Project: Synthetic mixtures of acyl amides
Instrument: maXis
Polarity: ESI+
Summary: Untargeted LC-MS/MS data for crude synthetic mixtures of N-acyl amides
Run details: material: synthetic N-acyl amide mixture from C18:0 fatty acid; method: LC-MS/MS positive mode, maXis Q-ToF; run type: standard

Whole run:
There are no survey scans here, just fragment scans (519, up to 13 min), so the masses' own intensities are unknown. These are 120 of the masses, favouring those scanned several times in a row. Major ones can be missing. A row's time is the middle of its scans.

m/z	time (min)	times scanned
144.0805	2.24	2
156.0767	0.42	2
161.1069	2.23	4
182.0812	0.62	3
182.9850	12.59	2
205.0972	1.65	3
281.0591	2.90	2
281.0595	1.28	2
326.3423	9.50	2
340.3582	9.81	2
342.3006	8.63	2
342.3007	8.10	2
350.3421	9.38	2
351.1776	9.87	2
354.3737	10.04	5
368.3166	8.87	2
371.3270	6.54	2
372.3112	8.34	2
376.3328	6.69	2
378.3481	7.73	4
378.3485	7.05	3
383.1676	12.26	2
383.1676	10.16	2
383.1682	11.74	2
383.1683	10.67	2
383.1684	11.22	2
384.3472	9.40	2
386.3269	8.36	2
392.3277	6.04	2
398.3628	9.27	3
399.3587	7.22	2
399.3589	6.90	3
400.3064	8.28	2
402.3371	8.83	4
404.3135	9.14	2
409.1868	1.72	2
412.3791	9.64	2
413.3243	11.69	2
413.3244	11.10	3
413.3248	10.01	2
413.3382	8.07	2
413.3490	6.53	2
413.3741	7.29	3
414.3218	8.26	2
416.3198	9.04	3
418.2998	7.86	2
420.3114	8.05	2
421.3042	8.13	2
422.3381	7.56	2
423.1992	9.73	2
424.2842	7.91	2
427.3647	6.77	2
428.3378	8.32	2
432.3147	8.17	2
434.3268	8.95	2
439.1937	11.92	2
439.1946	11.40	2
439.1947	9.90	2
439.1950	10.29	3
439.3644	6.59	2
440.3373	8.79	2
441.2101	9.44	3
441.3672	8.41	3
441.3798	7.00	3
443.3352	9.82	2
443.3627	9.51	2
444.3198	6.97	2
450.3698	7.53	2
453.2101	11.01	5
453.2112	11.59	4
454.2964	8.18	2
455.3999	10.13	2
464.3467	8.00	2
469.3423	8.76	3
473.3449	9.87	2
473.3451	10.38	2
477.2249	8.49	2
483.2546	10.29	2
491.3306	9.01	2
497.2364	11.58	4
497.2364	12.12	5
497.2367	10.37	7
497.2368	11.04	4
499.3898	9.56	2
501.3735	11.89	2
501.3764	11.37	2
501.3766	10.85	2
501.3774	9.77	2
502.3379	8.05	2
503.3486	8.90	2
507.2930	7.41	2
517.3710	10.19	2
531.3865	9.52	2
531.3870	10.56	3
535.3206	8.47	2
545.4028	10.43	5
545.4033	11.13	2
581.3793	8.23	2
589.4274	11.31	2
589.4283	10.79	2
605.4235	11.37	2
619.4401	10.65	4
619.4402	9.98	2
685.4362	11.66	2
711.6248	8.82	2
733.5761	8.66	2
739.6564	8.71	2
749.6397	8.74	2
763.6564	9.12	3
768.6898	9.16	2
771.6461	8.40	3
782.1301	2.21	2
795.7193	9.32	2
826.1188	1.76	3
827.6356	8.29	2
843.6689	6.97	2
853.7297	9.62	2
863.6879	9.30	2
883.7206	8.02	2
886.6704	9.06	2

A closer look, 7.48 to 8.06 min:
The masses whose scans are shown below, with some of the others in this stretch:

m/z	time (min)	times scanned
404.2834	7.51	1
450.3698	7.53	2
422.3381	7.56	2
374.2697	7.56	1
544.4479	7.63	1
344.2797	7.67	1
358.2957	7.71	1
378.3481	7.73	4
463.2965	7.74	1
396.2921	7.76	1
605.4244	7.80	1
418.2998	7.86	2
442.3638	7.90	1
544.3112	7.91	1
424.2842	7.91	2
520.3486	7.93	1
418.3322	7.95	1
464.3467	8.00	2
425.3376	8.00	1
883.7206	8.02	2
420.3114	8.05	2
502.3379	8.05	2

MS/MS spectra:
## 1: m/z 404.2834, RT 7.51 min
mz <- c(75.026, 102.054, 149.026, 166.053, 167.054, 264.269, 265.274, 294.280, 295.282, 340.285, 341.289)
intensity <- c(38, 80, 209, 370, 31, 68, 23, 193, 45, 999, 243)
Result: Ion C21H42NO4S+, likely [M+H]+ of C21H41NO4S; structure open.

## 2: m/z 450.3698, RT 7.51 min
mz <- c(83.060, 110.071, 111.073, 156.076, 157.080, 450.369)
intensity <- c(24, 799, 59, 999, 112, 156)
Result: Neutral formula C26H47N3O3 ([M+H]+); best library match His-C20:0, SMILES CCCCCCCCCCCCCCCCCCCC(=O)NC(Cc1ncc[nH]1)C(=O)O. The spectrum does not place double bonds or branches.
Peak formulas, by exact mass: 450.369 C26H48N3O3+ (precursor); 156.076 C6H10N3O2+; 110.071 C5H8N3+; 83.060 C4H7N2+

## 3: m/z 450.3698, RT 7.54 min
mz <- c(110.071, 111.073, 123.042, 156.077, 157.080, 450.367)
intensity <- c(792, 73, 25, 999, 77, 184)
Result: [M+H]+ of C26H47N3O3: His-C20:0, CCCCCCCCCCCCCCCCCCCC(=O)NC(Cc1ncc[nH]1)C(=O)O, or an isomer much like it. Likely class: Carboxylic acids and derivatives.
Possible structures for C26H47N3O3 [M+H]+ (probability): His-C20:0, CCCCCCCCCCCCCCCCCCCC(=O)NC(Cc1ncc[nH]1)C(=O)O: 0.10; 2-(icosanoylamino)-3-(1H-imidazol-5-yl)propanoic acid, CCCCCCCCCCCCCCCCCCCC(=O)NC(Cc1cnc[nH]1)C(=O)O (in silico): 0.03; none of these: 0.87
Peak formulas, by exact mass: 450.367 C26H48N3O3+ (precursor); 156.077 C6H10N3O2+; 110.071 C5H8N3+

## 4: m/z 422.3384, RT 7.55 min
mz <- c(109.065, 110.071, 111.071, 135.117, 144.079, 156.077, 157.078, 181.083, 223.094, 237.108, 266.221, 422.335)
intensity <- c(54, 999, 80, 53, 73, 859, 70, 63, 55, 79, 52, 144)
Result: Ion C24H44N3O3+, likely [M+H]+ of C24H43N3O3; structure open. Likely class: Carboxylic acids and derivatives.
Possible structures for C24H43N3O3 [M+H]+ (probability): His-C18:0, CCCCCCCCCCCCCCCCCC(=O)NC(Cc1ncc[nH]1)C(=O)O: 0.21; 3-(1H-imidazol-5-yl)-2-(octadecanoylamino)propanoic acid, CCCCCCCCCCCCCCCCCC(=O)NC(Cc1cnc[nH]1)C(=O)O: 0.12; none of these: 0.67
Peak formulas, by exact mass: 422.335 C24H44N3O3+ (precursor); 266.221 C15H28N3O+; 156.077 C6H10N3O2+; 135.117 C10H15+; 110.071 C5H8N3+; 109.065 C7H9O+

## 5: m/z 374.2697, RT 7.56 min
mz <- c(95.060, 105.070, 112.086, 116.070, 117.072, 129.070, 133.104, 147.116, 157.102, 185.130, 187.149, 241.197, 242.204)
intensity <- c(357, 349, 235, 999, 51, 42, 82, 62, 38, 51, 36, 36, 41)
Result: Tentative composition C23H36NO3+. Likely class: Carboxylic acids and derivatives.
Peak formulas, by exact mass: 147.116 C11H15+; 129.070 C10H9+; 116.070 C5H10NO2+; 105.070 C8H9+

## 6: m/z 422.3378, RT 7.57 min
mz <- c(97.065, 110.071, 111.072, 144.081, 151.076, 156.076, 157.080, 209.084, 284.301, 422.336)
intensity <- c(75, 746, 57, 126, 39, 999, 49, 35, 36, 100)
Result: Ion C24H44N3O3+, likely [M+H]+ of C24H43N3O3; structure open. Likely class: Carboxylic acids and derivatives.
Possible structures for C24H43N3O3 [M+H]+ (probability): His-C18:0, CCCCCCCCCCCCCCCCCC(=O)NC(Cc1ncc[nH]1)C(=O)O: 0.21; 3-(1H-imidazol-5-yl)-2-(octadecanoylamino)propanoic acid, CCCCCCCCCCCCCCCCCC(=O)NC(Cc1cnc[nH]1)C(=O)O: 0.12; none of these: 0.67
Peak formulas, by exact mass: 422.336 C24H44N3O3+ (precursor); 156.076 C6H10N3O2+; 144.081 C10H10N+; 110.071 C5H8N3+; 97.065 C6H9O+

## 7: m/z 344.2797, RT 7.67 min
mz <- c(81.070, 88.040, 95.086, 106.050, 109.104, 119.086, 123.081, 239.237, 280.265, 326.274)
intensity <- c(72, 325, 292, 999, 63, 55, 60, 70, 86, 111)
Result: [M+H]+ of Ser-C16:0 (C19H37NO4); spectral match. CCCCCCCCCCCCCCCC(=O)NC(CO)C(=O)O Chain, branch and double-bond positions are not determined.
Peak formulas, by exact mass: 239.237 C16H31O+; 106.050 C3H8NO3+; 95.086 C7H11+; 81.070 C6H9+

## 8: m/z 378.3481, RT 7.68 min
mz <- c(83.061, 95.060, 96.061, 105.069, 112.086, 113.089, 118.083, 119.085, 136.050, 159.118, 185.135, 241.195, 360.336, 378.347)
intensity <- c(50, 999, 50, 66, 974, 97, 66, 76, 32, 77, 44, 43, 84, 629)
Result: Ion C23H44N3O+, likely [M+H]+ of C23H43N3O; structure open. Likely class: Fatty Acyls.
Possible structures for C23H43N3O [M+H]+ (probability): histamine-C18:0, CCCCCCCCCCCCCCCCCC(=O)NCCc1ncc[nH]1: 0.27; none of these: 0.73
Peak formulas, by exact mass: 378.347 C23H44N3O+ (precursor); 360.336 C23H42N3+ (loss of H2O); 119.085 C9H11+; 112.086 C5H10N3+; 105.069 C8H9+; 95.060 C5H7N2+; 83.061 C4H7N2+

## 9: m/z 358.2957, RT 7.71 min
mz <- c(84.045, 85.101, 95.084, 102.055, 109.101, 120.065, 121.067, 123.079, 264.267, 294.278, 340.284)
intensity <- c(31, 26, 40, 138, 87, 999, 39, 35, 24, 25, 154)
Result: Putatively Thr-C16:0 (C20H39NO4, [M+H]+): CCCCCCCCCCCCCCCC(=O)NC(C(=O)O)C(C)O The spectrum does not place double bonds or branches.
Peak formulas, by exact mass: 340.284 C20H38NO3+ (loss of H2O); 294.278 C19H36NO+ (loss of CH2O2 + H2O); 264.267 C18H34N+ (loss of C2H6O4); 120.065 C4H10NO3+; 109.101 C8H13+; 102.055 C4H8NO2+; 85.101 C6H13+

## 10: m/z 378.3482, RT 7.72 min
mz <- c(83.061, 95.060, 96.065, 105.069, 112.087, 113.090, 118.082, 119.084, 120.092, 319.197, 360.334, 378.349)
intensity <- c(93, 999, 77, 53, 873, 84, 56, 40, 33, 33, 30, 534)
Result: histamine-C18:0, C23H43N3O, [M+H]+, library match (level 2). SMILES CCCCCCCCCCCCCCCCCC(=O)NCCc1ncc[nH]1 The spectrum does not place double bonds or branches.
Peak formulas, by exact mass: 378.349 C23H44N3O+ (precursor); 112.087 C5H10N3+; 95.060 C5H7N2+; 83.061 C4H7N2+

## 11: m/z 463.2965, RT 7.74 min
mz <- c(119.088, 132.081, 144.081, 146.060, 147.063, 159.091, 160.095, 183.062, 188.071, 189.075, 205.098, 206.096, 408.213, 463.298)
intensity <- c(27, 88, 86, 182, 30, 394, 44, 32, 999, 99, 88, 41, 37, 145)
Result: Ion C29H39N2O3+, likely [M+H]+ of C29H38N2O3; structure open. Likely class: Carboxylic acids and derivatives.
Peak formulas, by exact mass: 463.298 C29H39N2O3+ (precursor); 206.096 C15H12N+; 205.098 C11H13N2O2+; 188.071 C11H10NO2+; 159.091 C10H11N2+; 146.060 C9H8NO+; 144.081 C10H10N+; 132.081 C9H10N+

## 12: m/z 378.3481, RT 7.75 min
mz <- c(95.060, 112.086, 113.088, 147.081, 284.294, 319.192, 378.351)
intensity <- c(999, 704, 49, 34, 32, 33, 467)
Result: Ion C23H44N3O+, likely [M+H]+ of C23H43N3O; structure open. Likely class: Fatty Acyls.
Possible structures for C23H43N3O [M+H]+ (probability): histamine-C18:0, CCCCCCCCCCCCCCCCCC(=O)NCCc1ncc[nH]1: 0.27; none of these: 0.73
Peak formulas, by exact mass: 378.351 C23H44N3O+ (precursor); 112.086 C5H10N3+; 95.060 C5H7N2+

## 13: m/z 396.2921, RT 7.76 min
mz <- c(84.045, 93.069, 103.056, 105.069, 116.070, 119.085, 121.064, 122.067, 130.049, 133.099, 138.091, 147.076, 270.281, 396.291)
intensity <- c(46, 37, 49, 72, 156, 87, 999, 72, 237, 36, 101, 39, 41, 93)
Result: Low-mass fragments fit 138.091 C8H12NO+, 130.049 C5H8NO3+, 121.064 C8H9O+, 119.085 C9H11+, 116.070 C5H10NO2+.

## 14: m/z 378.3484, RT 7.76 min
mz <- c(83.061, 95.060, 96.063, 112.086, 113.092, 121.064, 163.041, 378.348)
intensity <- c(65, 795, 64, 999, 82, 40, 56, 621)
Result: Ion C23H44N3O+, likely [M+H]+ of C23H43N3O; structure open. Likely class: Fatty Acyls.
Possible structures for C23H43N3O [M+H]+ (probability): histamine-C18:0, CCCCCCCCCCCCCCCCCC(=O)NCCc1ncc[nH]1: 0.27; none of these: 0.73
Peak formulas, by exact mass: 378.348 C23H44N3O+ (precursor); 121.064 C8H9O+; 112.086 C5H10N3+; 95.060 C5H7N2+

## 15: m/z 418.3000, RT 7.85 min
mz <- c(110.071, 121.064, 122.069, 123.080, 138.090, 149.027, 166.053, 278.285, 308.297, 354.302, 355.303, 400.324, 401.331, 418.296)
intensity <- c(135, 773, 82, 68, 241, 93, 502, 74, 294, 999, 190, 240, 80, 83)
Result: Tentative composition C22H44NO4S+. This ion alone may not settle the call.

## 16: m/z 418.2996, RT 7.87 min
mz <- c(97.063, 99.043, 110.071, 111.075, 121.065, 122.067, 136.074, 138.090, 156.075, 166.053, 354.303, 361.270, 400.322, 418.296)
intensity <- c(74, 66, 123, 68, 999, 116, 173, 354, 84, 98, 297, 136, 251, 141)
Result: Ion C22H44NO4S+, likely [M+H]+ of C22H43NO4S; structure open. Likely class: Carboxylic acids and derivatives. A better scan would help confirm this.
Peak formulas, by exact mass: 418.296 C22H44NO4S+ (precursor); 166.053 C5H12NO3S+; 138.090 C8H12NO+; 121.065 C8H9O+

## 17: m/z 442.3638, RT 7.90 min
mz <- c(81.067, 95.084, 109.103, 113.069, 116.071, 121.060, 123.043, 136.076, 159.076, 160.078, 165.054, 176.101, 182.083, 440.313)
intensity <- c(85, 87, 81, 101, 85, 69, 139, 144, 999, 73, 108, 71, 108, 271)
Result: Ion C24H48N3O4+, likely [M+H]+ of C24H47N3O4; structure open. Likely class: Carboxylic acids and derivatives.
Possible structures for C24H47N3O4 [M+H]+ (probability): 5-(carbamoylamino)-2-(octadecanoylamino)pentanoic acid, CCCCCCCCCCCCCCCCCC(=O)NC(CCCNC(N)=O)C(=O)O (in silico): 0.10; none of these: 0.90
Peak formulas, by exact mass: 165.054 C9H9O3+; 159.076 C6H11N2O3+; 121.060 C3H9N2O3+; 116.071 C5H10NO2+

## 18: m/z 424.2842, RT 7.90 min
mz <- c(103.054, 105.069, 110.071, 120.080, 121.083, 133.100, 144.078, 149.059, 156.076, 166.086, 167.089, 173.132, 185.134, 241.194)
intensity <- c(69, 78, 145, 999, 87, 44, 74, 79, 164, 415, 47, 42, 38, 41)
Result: Ion C27H38NO3+, likely [M+H]+ of C27H37NO3; structure open. Likely class: Carboxylic acids and derivatives.
Peak formulas, by exact mass: 241.194 C18H25+; 173.132 C13H17+; 166.086 C9H12NO2+; 149.059 C9H9O2+; 133.100 C10H13+; 120.080 C8H10N+; 105.069 C8H9+; 103.054 C8H7+

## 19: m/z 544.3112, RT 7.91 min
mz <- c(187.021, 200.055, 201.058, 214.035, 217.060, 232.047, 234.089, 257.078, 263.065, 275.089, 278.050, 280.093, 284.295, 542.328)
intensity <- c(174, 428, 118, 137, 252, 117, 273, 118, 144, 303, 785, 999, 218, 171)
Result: Unknown.

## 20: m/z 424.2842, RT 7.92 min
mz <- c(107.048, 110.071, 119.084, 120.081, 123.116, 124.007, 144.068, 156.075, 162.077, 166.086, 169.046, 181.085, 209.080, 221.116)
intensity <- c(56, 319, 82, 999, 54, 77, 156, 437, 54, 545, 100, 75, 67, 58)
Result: Ion C27H38NO3+, likely [M+H]+ of C27H37NO3; structure open. Likely class: Carboxylic acids and derivatives.
Peak formulas, by exact mass: 221.116 C13H17O3+; 181.085 C10H13O3+; 166.086 C9H12NO2+; 123.116 C9H15+; 120.081 C8H10N+; 107.048 C7H7O+

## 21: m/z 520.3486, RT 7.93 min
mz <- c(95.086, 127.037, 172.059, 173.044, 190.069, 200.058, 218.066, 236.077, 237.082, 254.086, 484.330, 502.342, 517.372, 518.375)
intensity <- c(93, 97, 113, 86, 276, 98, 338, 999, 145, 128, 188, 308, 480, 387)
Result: Unknown.

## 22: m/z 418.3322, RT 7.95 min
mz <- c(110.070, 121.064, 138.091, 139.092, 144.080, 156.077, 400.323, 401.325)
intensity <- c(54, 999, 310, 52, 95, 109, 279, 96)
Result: Ion C26H44NO3+, likely [M+H]+ of C26H43NO3; structure open. Likely class: Phenols.
Peak formulas, by exact mass: 144.080 C10H10N+; 138.091 C8H12NO+; 121.064 C8H9O+

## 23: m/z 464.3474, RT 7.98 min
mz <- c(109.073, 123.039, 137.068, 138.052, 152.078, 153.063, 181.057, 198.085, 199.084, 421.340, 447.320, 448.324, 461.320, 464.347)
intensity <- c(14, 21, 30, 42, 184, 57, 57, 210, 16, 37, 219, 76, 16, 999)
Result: Ion C24H47N3NaO4+, likely [M+Na]+ of C24H47N3O4; structure open. Likely class: Carboxylic acids and derivatives.
Possible structures for C24H47N3O4 [M+Na]+ (probability): 5-(carbamoylamino)-2-(octadecanoylamino)pentanoic acid, CCCCCCCCCCCCCCCCCC(=O)NC(CCCNC(N)=O)C(=O)O (in silico): 0.19; none of these: 0.81
Peak formulas, by exact mass: 464.347 C24H47N3NaO4+ (precursor); 447.320 C24H44N2NaO4+ (loss of NH3); 421.340 C23H46N2NaO3+ (loss of HNCO); 198.085 C6H13N3NaO3+; 181.057 C6H10N2NaO3+; 153.063 C5H10N2NaO2+; 138.052 C5H9NNaO2+; 137.068 C5H10N2NaO+; 109.073 C4H10N2Na+

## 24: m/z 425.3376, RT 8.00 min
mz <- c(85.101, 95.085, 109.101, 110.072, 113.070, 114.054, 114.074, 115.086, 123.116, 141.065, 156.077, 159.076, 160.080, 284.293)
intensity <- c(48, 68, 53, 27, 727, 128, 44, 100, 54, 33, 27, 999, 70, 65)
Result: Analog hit: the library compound | CCCCCCCCCCCCCCCCCC(=O)NC(CC(N)=O)C(=O)O | [M+H]+ | delta +26.0157 | +C2H2. Ion C24H45N2O4+, neutral C24H44N2O4. The formula is firmer than the structure.
Peak formulas, by exact mass: 284.293 C18H38NO+; 159.076 C6H11N2O3+; 123.116 C9H15+; 115.086 C5H11N2O+; 114.054 C5H8NO2+; 113.070 C5H9N2O+; 109.101 C8H13+; 95.085 C7H11+; 85.101 C6H13+

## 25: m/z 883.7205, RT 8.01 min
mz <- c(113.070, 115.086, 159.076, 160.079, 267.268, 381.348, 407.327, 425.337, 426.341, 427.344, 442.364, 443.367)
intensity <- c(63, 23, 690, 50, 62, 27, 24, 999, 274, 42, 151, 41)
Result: Ion C48H95N6O8+, likely [2M+H]+ of C24H47N3O4; structure open. This ion alone may not settle the call.
Peak formulas, by exact mass: 267.268 C18H35O+; 159.076 C6H11N2O3+; 113.070 C5H9N2O+

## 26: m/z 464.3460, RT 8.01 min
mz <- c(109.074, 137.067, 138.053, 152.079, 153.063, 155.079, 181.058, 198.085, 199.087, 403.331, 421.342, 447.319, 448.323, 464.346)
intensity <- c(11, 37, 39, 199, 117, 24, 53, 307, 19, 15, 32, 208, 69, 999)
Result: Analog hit: Citrulline-C12:0 | CCCCCCCCCCCC(=O)NC(CCCNC(N)=O)C(=O)O | [M+Na]+ | delta +84.0939 | +C6H12. That gives C24H47N3O4 ([M+Na]+). Most simply C6H12 more (longer chain), position undetermined. The formula is firmer than the structure.
Peak formulas, by exact mass: 464.346 C24H47N3NaO4+ (precursor); 447.319 C24H44N2NaO4+ (loss of NH3); 198.085 C6H13N3NaO3+; 181.058 C6H10N2NaO3+; 155.079 C5H12N2NaO2+; 153.063 C5H10N2NaO2+; 152.079 C5H11N3NaO+; 138.053 C5H9NNaO2+; 137.067 C5H10N2NaO+; 109.074 C4H10N2Na+

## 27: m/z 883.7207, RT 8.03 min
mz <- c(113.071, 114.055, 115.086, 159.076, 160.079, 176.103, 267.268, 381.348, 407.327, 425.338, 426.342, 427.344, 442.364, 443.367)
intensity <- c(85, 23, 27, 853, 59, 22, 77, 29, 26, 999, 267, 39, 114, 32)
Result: Ion C48H95N6O8+, likely [2M+H]+ of C24H47N3O4; structure open. Likely class: Carboxylic acids and derivatives. This ion alone may not settle the call.
Peak formulas, by exact mass: 425.338 C25H41N6+; 267.268 C18H35O+; 159.076 C6H11N2O3+; 113.071 C5H9N2O+

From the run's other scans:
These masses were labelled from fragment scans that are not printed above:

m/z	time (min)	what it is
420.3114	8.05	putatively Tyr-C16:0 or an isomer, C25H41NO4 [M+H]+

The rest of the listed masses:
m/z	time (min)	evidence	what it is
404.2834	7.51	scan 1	probably C21H41NO4S [M+H]+
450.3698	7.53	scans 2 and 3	putatively His-C20:0 or an isomer, C26H47N3O3 [M+H]+
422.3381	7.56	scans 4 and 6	probably C24H43N3O3 [M+H]+
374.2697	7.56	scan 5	tentatively C23H36NO3+
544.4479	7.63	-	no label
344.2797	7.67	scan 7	putatively Ser-C16:0 or an isomer, C19H37NO4 [M+H]+
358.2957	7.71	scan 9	putatively Thr-C16:0 or an isomer, C20H39NO4 [M+H]+
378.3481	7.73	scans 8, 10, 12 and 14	putatively histamine-C18:0 or an isomer, C23H43N3O [M+H]+
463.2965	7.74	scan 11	probably C29H38N2O3 [M+H]+
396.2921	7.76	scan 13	no label
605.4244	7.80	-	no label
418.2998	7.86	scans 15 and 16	probably C22H43NO4S [M+H]+
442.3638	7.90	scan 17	probably C24H47N3O4 [M+H]+
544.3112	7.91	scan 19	no label
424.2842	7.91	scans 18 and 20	probably C27H37NO3 [M+H]+
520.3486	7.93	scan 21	no label
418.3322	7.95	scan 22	probably C26H43NO3 [M+H]+
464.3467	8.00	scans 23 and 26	probably C24H47N3O4 [M+Na]+
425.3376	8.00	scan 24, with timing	probably [M+H-NH3]+ of the molecule that gives 883.7206 (C24H47N3O4)
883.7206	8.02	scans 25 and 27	probably C24H47N3O4 [2M+H]+
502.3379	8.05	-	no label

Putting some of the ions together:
- At 8.02 min, 2 masses probably come from one molecule, C24H47N3O4: 883.7206 [2M+H]+ and 425.3376 [M+H-NH3]+.